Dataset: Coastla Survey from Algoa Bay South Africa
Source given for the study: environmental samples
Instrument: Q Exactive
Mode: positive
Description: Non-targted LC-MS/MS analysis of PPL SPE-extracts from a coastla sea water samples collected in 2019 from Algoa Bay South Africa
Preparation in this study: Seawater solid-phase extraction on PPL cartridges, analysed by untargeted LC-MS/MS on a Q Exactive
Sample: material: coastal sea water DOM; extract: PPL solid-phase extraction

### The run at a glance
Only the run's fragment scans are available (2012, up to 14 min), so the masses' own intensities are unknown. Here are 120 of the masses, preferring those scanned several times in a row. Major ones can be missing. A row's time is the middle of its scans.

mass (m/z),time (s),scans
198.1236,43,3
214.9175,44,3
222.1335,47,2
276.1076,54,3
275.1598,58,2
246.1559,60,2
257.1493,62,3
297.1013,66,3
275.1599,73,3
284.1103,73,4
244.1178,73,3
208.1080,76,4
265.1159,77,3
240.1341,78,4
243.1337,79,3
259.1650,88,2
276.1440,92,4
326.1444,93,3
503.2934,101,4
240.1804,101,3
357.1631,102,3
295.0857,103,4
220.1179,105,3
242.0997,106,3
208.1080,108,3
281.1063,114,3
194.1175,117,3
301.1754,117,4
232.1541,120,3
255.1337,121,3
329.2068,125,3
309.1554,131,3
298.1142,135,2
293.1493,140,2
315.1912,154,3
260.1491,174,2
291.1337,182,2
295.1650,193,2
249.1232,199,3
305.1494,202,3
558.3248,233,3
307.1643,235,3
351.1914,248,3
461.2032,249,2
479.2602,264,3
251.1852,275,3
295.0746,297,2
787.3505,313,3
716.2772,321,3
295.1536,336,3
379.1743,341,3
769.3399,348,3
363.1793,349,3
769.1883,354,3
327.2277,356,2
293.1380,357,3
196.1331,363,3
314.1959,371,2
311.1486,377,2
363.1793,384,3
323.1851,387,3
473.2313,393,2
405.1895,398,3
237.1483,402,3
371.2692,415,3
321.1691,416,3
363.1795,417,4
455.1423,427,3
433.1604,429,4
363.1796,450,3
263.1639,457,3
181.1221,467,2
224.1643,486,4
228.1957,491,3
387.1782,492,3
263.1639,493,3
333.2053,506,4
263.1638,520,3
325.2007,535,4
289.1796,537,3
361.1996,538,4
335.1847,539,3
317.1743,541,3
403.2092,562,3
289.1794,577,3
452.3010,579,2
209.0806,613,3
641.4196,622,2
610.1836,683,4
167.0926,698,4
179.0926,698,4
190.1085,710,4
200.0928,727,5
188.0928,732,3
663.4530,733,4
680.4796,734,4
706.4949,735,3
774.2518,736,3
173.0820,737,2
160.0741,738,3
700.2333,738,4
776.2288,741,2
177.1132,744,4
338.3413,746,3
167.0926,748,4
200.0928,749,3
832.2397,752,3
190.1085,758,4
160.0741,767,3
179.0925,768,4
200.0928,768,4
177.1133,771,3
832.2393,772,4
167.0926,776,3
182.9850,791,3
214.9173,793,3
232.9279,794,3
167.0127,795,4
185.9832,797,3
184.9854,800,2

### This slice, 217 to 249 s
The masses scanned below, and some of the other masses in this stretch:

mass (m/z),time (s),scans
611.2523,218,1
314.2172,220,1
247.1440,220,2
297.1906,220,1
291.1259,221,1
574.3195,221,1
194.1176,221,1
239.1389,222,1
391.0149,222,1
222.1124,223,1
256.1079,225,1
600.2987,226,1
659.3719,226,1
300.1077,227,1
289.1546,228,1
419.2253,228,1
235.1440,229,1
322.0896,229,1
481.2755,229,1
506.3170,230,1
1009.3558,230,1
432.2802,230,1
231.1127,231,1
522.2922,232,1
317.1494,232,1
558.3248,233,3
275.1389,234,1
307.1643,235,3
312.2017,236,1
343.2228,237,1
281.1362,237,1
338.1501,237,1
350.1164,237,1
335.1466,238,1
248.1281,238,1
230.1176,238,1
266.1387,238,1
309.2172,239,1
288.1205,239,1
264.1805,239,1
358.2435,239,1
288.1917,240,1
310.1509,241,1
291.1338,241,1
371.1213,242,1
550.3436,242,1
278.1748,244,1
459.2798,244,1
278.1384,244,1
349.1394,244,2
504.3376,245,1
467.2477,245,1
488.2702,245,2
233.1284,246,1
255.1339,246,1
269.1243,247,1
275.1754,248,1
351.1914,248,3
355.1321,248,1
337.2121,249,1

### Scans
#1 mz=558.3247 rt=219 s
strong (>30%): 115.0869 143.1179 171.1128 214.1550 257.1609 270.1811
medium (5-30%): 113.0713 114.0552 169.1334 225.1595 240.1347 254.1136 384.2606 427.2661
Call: By mass alone: 171.1128 C8H15N2O2+, 143.1179 C7H15N2O+, 115.0869 C5H11N2O+, 114.0552 C5H8NO2+, 113.0713 C5H9N2O+. Formula: undetermined. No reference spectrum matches.

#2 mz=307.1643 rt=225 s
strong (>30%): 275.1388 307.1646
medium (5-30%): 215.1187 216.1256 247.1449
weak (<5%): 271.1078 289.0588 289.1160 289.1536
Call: Likely formula C16H22N2O4 ([M+H]+, ion C16H23N2O4+).
Peak assignments: 307.1646 = C16H23N2O4+ (precursor); 275.1388 = C15H19N2O3+ (loss of CH4O); 247.1449 = C14H19N2O2+ (loss of C2H4O2); 216.1256 = C13H16N2O+•; 215.1187 = C13H15N2O+ (loss of C3H8O3)

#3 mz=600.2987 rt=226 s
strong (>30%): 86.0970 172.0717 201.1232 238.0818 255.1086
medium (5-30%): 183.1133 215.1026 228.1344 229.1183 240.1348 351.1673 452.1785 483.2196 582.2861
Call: Formula C29H39ClFN9O2 ([M+H]+), rings plus double bonds: 14. No structure assigned.
Peak assignments: 582.2861 = C29H38ClFN9O+ (loss of H2O); 483.2196 = C24H29ClFN8+; 351.1673 = C17H19N8O+; 86.0970 = C5H12N+

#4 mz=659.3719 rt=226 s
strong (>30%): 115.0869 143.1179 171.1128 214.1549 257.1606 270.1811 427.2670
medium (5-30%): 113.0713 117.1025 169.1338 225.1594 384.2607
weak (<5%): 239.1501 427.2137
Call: By mass alone: 169.1338 C9H17N2O+, 143.1179 C7H15N2O+, 117.1025 C5H13N2O+, 115.0869 C5H11N2O+, 113.0713 C5H9N2O+. Formula: undetermined. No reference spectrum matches.

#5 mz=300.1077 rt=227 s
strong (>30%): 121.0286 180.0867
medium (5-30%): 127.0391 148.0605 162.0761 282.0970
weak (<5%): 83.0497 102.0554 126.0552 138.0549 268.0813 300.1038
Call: Likely formula C13H17NO7 ([M+H]+, ion C13H18NO7+). Class: Benzene and substituted derivatives.
Peak assignments: 282.0970 = C13H16NO6+ (loss of H2O); 268.0813 = C12H14NO6+ (loss of CH4O); 180.0867 = C6H14NO5+; 162.0761 = C6H12NO4+; 148.0605 = C5H10NO4+; 127.0391 = C6H7O3+; 121.0286 = C7H5O2+; 102.0554 = C4H8NO2+; 83.0497 = C5H7O+

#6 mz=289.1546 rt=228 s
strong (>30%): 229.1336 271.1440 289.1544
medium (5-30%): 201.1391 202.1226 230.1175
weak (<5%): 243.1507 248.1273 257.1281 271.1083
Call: Ion formula probably C16H21N2O3+.
Peak assignments: 289.1544 = C16H21N2O3+ (precursor); 271.1440 = C16H19N2O2+ (loss of H2O); 230.1175 = C14H16NO2+ (loss of C2H5NO); 229.1336 = C14H17N2O+ (loss of C2H4O2); 202.1226 = C13H16NO+ (loss of C3H5NO2); 201.1391 = C13H17N2+ (loss of C3H4O3)

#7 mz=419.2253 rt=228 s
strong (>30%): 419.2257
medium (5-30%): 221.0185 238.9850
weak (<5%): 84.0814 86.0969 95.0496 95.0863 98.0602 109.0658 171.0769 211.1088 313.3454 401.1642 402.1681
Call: By mass alone: 171.0769 C7H11N2O3+, 98.0602 C5H8NO+, 95.0863 C7H11+, 95.0496 C6H7O+, 86.0969 C5H12N+, 84.0814 C5H10N+. Formula: undetermined. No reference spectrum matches.

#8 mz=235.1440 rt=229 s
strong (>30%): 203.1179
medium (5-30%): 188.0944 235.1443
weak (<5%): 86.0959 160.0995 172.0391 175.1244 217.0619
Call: Likely formula C13H18N2O2 ([M+H]+, ion C13H19N2O2+).
Peak assignments: 235.1443 = C13H19N2O2+ (precursor); 203.1179 = C12H15N2O+ (loss of CH4O)

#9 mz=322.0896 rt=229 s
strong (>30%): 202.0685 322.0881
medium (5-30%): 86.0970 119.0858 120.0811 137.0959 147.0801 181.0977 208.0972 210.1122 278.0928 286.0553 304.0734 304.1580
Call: Comes out with scan 5, and together they fit one molecule, C13H17NO7, as [M+H]+ there and [M+Na]+ here. From this scan alone: By mass alone: 120.0811 C8H10N+, 119.0858 C9H11+, 86.0970 C5H12N+. Tentative formulas, best first: C19H16NO2S+, score 0.17; C13H17NNaO7+, score 0.10. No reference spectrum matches.

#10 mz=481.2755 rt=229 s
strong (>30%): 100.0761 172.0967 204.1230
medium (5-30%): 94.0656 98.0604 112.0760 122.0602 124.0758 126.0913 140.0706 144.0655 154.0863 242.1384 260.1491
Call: Tentative formulas, best first: C21H41N2O10+, score 0.64. Assuming C21H41N2O10+: fragments: 260.1491 C12H22NO5+, 242.1384 C12H20NO4+, 204.1230 C9H18NO4+, 172.0967 C8H14NO3+, 154.0863 C8H12NO2+, 144.0655 C6H10NO3+, 140.0706 C7H10NO2+, 126.0913 C7H12NO+, 124.0758 C7H10NO+, 122.0602 C7H8NO+, 112.0760 C6H10NO+, 100.0761 C5H10NO+, 98.0604 C5H8NO+, 94.0656 C6H8N+. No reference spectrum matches.

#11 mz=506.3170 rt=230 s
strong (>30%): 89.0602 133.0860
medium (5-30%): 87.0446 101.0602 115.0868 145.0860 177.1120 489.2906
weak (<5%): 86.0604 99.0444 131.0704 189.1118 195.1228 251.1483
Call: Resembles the [M+NH4]+ spectrum of undecaethylene glycol (OCCOCCOCCOCCOCCOCCOCCOCCOCCOCCOCCO, m/z 520.3328); the precursor differs by -CH2. So [M+NH4]+ of C21H44O12. Treat the relationship as a lead only.
Peak assignments: 489.2906 = C21H45O12+ (loss of NH3); 177.1120 = C8H17O4+; 133.0860 = C6H13O3+; 131.0704 = C6H11O3+; 89.0602 = C4H9O2+; 87.0446 = C4H7O2+

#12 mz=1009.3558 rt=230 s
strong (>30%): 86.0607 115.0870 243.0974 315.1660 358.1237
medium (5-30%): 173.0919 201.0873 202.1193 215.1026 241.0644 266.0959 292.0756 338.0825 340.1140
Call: By mass alone: 173.0919 C7H13N2O3+, 115.0870 C5H11N2O+, 86.0607 C4H8NO+. Formula: undetermined. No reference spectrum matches.

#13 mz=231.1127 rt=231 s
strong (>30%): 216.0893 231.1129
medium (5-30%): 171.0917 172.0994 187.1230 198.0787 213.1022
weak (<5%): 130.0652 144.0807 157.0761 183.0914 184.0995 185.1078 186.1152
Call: Likely formula C13H14N2O2 ([M+H]+, ion C13H15N2O2+).
Peak assignments: 231.1129 = C13H15N2O2+ (precursor); 216.0893 = C12H12N2O2+•; 213.1022 = C13H13N2O+ (loss of H2O); 198.0787 = C12H10N2O+•; 187.1230 = C12H15N2+ (loss of CO2); 185.1078 = C12H13N2+ (loss of CH2O2); 172.0994 = C11H12N2+•; 171.0917 = C11H11N2+ (loss of C2H4O2); 157.0761 = C10H9N2+ (loss of C3H6O2); 144.0807 = C10H10N+ (loss of C3H5NO2); 130.0652 = C9H8N+

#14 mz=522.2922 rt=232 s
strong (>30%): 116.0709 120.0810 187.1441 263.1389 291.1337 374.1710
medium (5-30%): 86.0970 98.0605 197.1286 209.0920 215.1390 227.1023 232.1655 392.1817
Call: Likely formula C25H39N5O7 ([M+H]+, ion C25H40N5O7+).
Peak assignments: 392.1817 = C19H26N3O6+; 374.1710 = C19H24N3O5+; 291.1337 = C15H19N2O4+; 263.1389 = C14H19N2O3+; 232.1655 = C10H22N3O3+; 227.1023 = C10H15N2O4+; 215.1390 = C10H19N2O3+; 209.0920 = C10H13N2O3+; 197.1286 = C10H17N2O2+; 187.1441 = C9H19N2O2+; 120.0810 = C8H10N+; 116.0709 = C5H10NO2+; 98.0605 = C5H8NO+; 86.0970 = C5H12N+

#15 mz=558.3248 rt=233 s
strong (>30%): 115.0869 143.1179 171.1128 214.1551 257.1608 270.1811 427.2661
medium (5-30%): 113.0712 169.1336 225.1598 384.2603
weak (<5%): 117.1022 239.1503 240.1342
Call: By mass alone: 169.1336 C9H17N2O+, 143.1179 C7H15N2O+, 115.0869 C5H11N2O+, 113.0712 C5H9N2O+. Formula: undetermined. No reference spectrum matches.

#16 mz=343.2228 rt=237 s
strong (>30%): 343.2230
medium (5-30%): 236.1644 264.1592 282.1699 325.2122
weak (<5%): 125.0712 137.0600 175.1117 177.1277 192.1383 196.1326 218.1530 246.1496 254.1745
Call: Ion formula probably C17H31N2O5+.
Peak assignments: 343.2230 = C17H31N2O5+ (precursor); 325.2122 = C17H29N2O4+ (loss of H2O); 282.1699 = C15H24NO4+ (loss of C2H7NO); 264.1592 = C15H22NO3+; 246.1496 = C15H20NO2+; 236.1644 = C14H22NO2+; 192.1383 = C12H18NO+; 177.1277 = C12H17O+; 175.1117 = C12H15O+; 137.0600 = C8H9O2+; 125.0712 = C6H9N2O+

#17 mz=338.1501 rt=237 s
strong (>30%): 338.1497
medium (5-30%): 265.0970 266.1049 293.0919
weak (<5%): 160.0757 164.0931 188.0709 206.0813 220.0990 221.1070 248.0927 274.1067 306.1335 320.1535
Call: [M+H]+ of C19H19N3O3, probably Zolpidem carboxylic acid, Cc1ccc2nc(-c3ccc(C(=O)O)cc3)c(CC(=O)N(C)C)n2c1.
Peak assignments: 338.1497 = C19H20N3O3+ (precursor); 293.0919 = C17H13N2O3+ (loss of C2H7N); 266.1049 = C16H14N2O2+•; 265.0970 = C16H13N2O2+ (piece *Cc1c(-c2ccc(C(=O)O)cc2)nc2ccc(C)cn12); 221.1070 = C15H13N2+; 206.0813 = C11H12NO3+; 188.0709 = C11H10NO2+; 160.0757 = C10H10NO+
Possible structures for C19H19N3O3 [M+H]+ (probability): Zolpidem carboxylic acid, Cc1ccc2nc(-c3ccc(C(=O)O)cc3)c(CC(=O)N(C)C)n2c1 84%; Cc1ccc(-c2nc3ccc(C(=O)O)cn3c2CC(=O)N(C)C)cc1 9%; other 7%

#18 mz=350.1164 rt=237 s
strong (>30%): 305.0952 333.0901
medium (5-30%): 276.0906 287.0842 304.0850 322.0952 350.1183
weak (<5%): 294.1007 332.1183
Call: Likely formula C16H19N3O4S ([M+H]+, ion C16H20N3O4S+).
Peak assignments: 350.1183 = C16H20N3O4S+ (precursor); 333.0901 = C16H17N2O4S+ (loss of NH3); 305.0952 = C15H17N2O3S+ (loss of CH3NO)

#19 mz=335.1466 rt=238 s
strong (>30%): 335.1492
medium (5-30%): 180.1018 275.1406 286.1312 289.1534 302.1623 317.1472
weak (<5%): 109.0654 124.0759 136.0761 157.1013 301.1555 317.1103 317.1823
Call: By mass alone: 157.1013 C12H13+, 136.0761 C8H10NO+, 124.0759 C7H10NO+, 109.0654 C7H9O+. Formula: undetermined. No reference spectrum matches.

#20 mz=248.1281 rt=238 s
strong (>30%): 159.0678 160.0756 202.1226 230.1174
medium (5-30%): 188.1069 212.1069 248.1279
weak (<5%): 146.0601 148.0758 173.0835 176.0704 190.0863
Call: Ion formula C14H18NO3+; adduct and structure open.
Peak assignments: 248.1279 = C14H18NO3+ (precursor); 230.1174 = C14H16NO2+ (loss of H2O); 212.1069 = C14H14NO+ (loss of 2 H2O); 202.1226 = C13H16NO+ (loss of CH2O2); 188.1069 = C12H14NO+ (loss of C2H4O2); 176.0704 = C10H10NO2+ (loss of C4H8O); 160.0756 = C10H10NO+ (loss of C4H8O2); 159.0678 = C10H9NO+•

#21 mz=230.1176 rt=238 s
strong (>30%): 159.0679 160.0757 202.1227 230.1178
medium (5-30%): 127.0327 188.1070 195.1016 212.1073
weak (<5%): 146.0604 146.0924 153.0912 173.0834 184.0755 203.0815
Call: Ion formula C14H16NO2+; adduct and structure open.
Peak assignments: 230.1178 = C14H16NO2+ (precursor); 212.1073 = C14H14NO+ (loss of H2O); 202.1227 = C13H16NO+ (loss of CO); 188.1070 = C12H14NO+ (loss of C2H2O); 184.0755 = C12H10NO+ (loss of C2H6O); 160.0757 = C10H10NO+ (loss of C4H6O); 159.0679 = C10H9NO+•; 146.0604 = C9H8NO+ (loss of C5H8O)

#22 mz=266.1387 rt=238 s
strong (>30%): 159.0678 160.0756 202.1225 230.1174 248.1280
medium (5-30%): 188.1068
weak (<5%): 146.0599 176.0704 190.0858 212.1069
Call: Ion formula C14H20NO4+; adduct and structure open.
Peak assignments: 248.1280 = C14H18NO3+ (loss of H2O); 230.1174 = C14H16NO2+ (loss of 2 H2O); 212.1069 = C14H14NO+ (loss of 3 H2O); 202.1225 = C13H16NO+ (loss of CH2O2 + H2O); 188.1068 = C12H14NO+ (loss of C2H6O3); 160.0756 = C10H10NO+; 159.0678 = C10H9NO+•

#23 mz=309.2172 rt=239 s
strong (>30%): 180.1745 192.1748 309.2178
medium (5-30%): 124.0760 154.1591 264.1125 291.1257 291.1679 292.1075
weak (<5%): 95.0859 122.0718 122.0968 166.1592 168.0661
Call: Ion formula probably C17H29N2O3+.
Peak assignments: 309.2178 = C17H29N2O3+ (precursor); 192.1748 = C13H22N+; 180.1745 = C12H22N+; 168.0661 = C8H10NO3+; 166.1592 = C11H20N+; 154.1591 = C10H20N+; 124.0760 = C7H10NO+; 122.0968 = C8H12N+; 95.0859 = C7H11+

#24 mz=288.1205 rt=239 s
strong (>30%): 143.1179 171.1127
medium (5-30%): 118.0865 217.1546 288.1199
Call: Ion formula C14H19NNaO4+; adduct and structure open. This ion alone may not settle the call. Some main peaks are unassigned, so the spectrum may be mixed.

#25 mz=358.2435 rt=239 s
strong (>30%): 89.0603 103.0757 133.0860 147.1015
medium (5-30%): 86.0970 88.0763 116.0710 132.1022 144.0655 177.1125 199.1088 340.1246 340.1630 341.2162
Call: Ion formula C15H36NO8+; adduct and structure open. Class: Organooxygen compounds.
Peak assignments: 177.1125 = C8H17O4+; 147.1015 = C7H15O3+; 133.0860 = C6H13O3+; 103.0757 = C5H11O2+; 89.0603 = C4H9O2+

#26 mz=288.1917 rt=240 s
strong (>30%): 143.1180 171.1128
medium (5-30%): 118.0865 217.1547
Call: Likely formula C13H25N3O4 ([M+H]+, ion C13H26N3O4+).
Peak assignments: 217.1547 = C10H21N2O3+ (loss of C3H5NO); 171.1128 = C8H15N2O2+; 143.1180 = C7H15N2O+; 118.0865 = C5H12NO2+
Possible structures for C13H25N3O4 [M+H]+ (probability): Gly-Ile-Val, CCC(C)C(NC(=O)CN)C(=O)NC(C(=O)O)C(C)C 23%; Gly-Leu-Val, CC(C)CC(NC(=O)CN)C(=O)NC(C(=O)O)C(C)C 7%; other 70%

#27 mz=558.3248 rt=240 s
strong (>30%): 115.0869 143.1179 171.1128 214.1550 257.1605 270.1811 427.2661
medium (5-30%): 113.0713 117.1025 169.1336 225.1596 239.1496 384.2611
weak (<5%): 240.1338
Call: By mass alone: 171.1128 C8H15N2O2+, 169.1336 C9H17N2O+, 143.1179 C7H15N2O+, 117.1025 C5H13N2O+, 115.0869 C5H11N2O+, 113.0713 C5H9N2O+. Formula: undetermined. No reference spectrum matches.

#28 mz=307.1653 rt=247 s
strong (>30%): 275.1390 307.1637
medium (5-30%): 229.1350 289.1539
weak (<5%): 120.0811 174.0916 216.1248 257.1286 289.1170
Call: Likely formula C16H22N2O4 ([M+H]+, ion C16H23N2O4+).
Peak assignments: 307.1637 = C16H23N2O4+ (precursor); 275.1390 = C15H19N2O3+ (loss of CH4O); 229.1350 = C14H17N2O+ (loss of C2H6O3)

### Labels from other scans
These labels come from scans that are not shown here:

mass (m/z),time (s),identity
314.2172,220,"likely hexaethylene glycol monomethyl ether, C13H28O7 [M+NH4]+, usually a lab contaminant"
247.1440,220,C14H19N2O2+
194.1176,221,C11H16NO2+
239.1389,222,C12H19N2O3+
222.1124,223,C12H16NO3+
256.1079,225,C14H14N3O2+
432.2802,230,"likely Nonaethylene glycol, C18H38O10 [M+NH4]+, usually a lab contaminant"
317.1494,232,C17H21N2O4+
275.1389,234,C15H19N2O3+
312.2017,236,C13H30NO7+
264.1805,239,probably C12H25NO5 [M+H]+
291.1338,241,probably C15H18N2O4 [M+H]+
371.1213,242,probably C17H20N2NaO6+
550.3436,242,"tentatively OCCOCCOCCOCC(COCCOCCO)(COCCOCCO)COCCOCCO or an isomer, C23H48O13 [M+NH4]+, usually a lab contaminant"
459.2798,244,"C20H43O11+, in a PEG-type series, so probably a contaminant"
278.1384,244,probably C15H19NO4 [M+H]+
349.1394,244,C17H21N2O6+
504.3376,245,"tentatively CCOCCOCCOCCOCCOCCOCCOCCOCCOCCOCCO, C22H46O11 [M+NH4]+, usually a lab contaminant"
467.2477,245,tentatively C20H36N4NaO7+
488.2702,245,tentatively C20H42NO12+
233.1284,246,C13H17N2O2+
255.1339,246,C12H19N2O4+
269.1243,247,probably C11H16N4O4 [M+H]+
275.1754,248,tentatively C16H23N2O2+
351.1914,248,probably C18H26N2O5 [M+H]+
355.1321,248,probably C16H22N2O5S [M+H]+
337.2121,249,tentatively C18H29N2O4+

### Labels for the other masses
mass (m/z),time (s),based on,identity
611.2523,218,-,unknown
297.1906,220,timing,"probably [M+H]+ of the molecule that gives 314.2172 (likely hexaethylene glycol monomethyl ether), usually a lab contaminant"
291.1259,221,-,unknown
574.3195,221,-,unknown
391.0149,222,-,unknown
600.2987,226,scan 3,probably C29H39ClFN9O2 [M+H]+
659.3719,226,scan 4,unknown
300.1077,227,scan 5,probably C13H17NO7 [M+H]+
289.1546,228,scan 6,tentatively C16H21N2O3+
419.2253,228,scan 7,unknown
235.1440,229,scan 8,probably C13H18N2O2 [M+H]+
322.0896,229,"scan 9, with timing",probably [M+Na]+ of the molecule that gives 300.1077 (C13H17NO7)
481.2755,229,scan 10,unknown
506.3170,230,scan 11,probably C21H44O12 [M+NH4]+
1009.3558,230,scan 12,unknown
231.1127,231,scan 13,probably C13H14N2O2 [M+H]+
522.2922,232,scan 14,probably C25H39N5O7 [M+H]+
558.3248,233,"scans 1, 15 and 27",unknown
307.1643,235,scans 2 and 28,probably C16H22N2O4 [M+H]+
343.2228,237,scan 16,tentatively C17H31N2O5+
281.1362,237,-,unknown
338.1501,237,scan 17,"likely Zolpidem carboxylic acid, C19H19N3O3 [M+H]+"
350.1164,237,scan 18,probably C16H19N3O4S [M+H]+
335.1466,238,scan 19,unknown
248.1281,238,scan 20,C14H18NO3+
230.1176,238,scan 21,C14H16NO2+
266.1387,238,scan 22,C14H20NO4+
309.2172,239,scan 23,tentatively C17H29N2O3+
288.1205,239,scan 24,probably C14H19NNaO4+ (the spectrum may be mixed)
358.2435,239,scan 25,C15H36NO8+
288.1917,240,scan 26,probably C13H25N3O4 [M+H]+
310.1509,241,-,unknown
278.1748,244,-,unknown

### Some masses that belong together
- At 220 s, 2 masses probably come from one molecule, likely hexaethylene glycol monomethyl ether (C13H28O7), usually a lab contaminant: 314.2172 [M+NH4]+ and 297.1906 [M+H]+.
- At 227 s, 2 masses probably come from one molecule, C13H17NO7: 300.1077 [M+H]+ and 322.0896 [M+Na]+.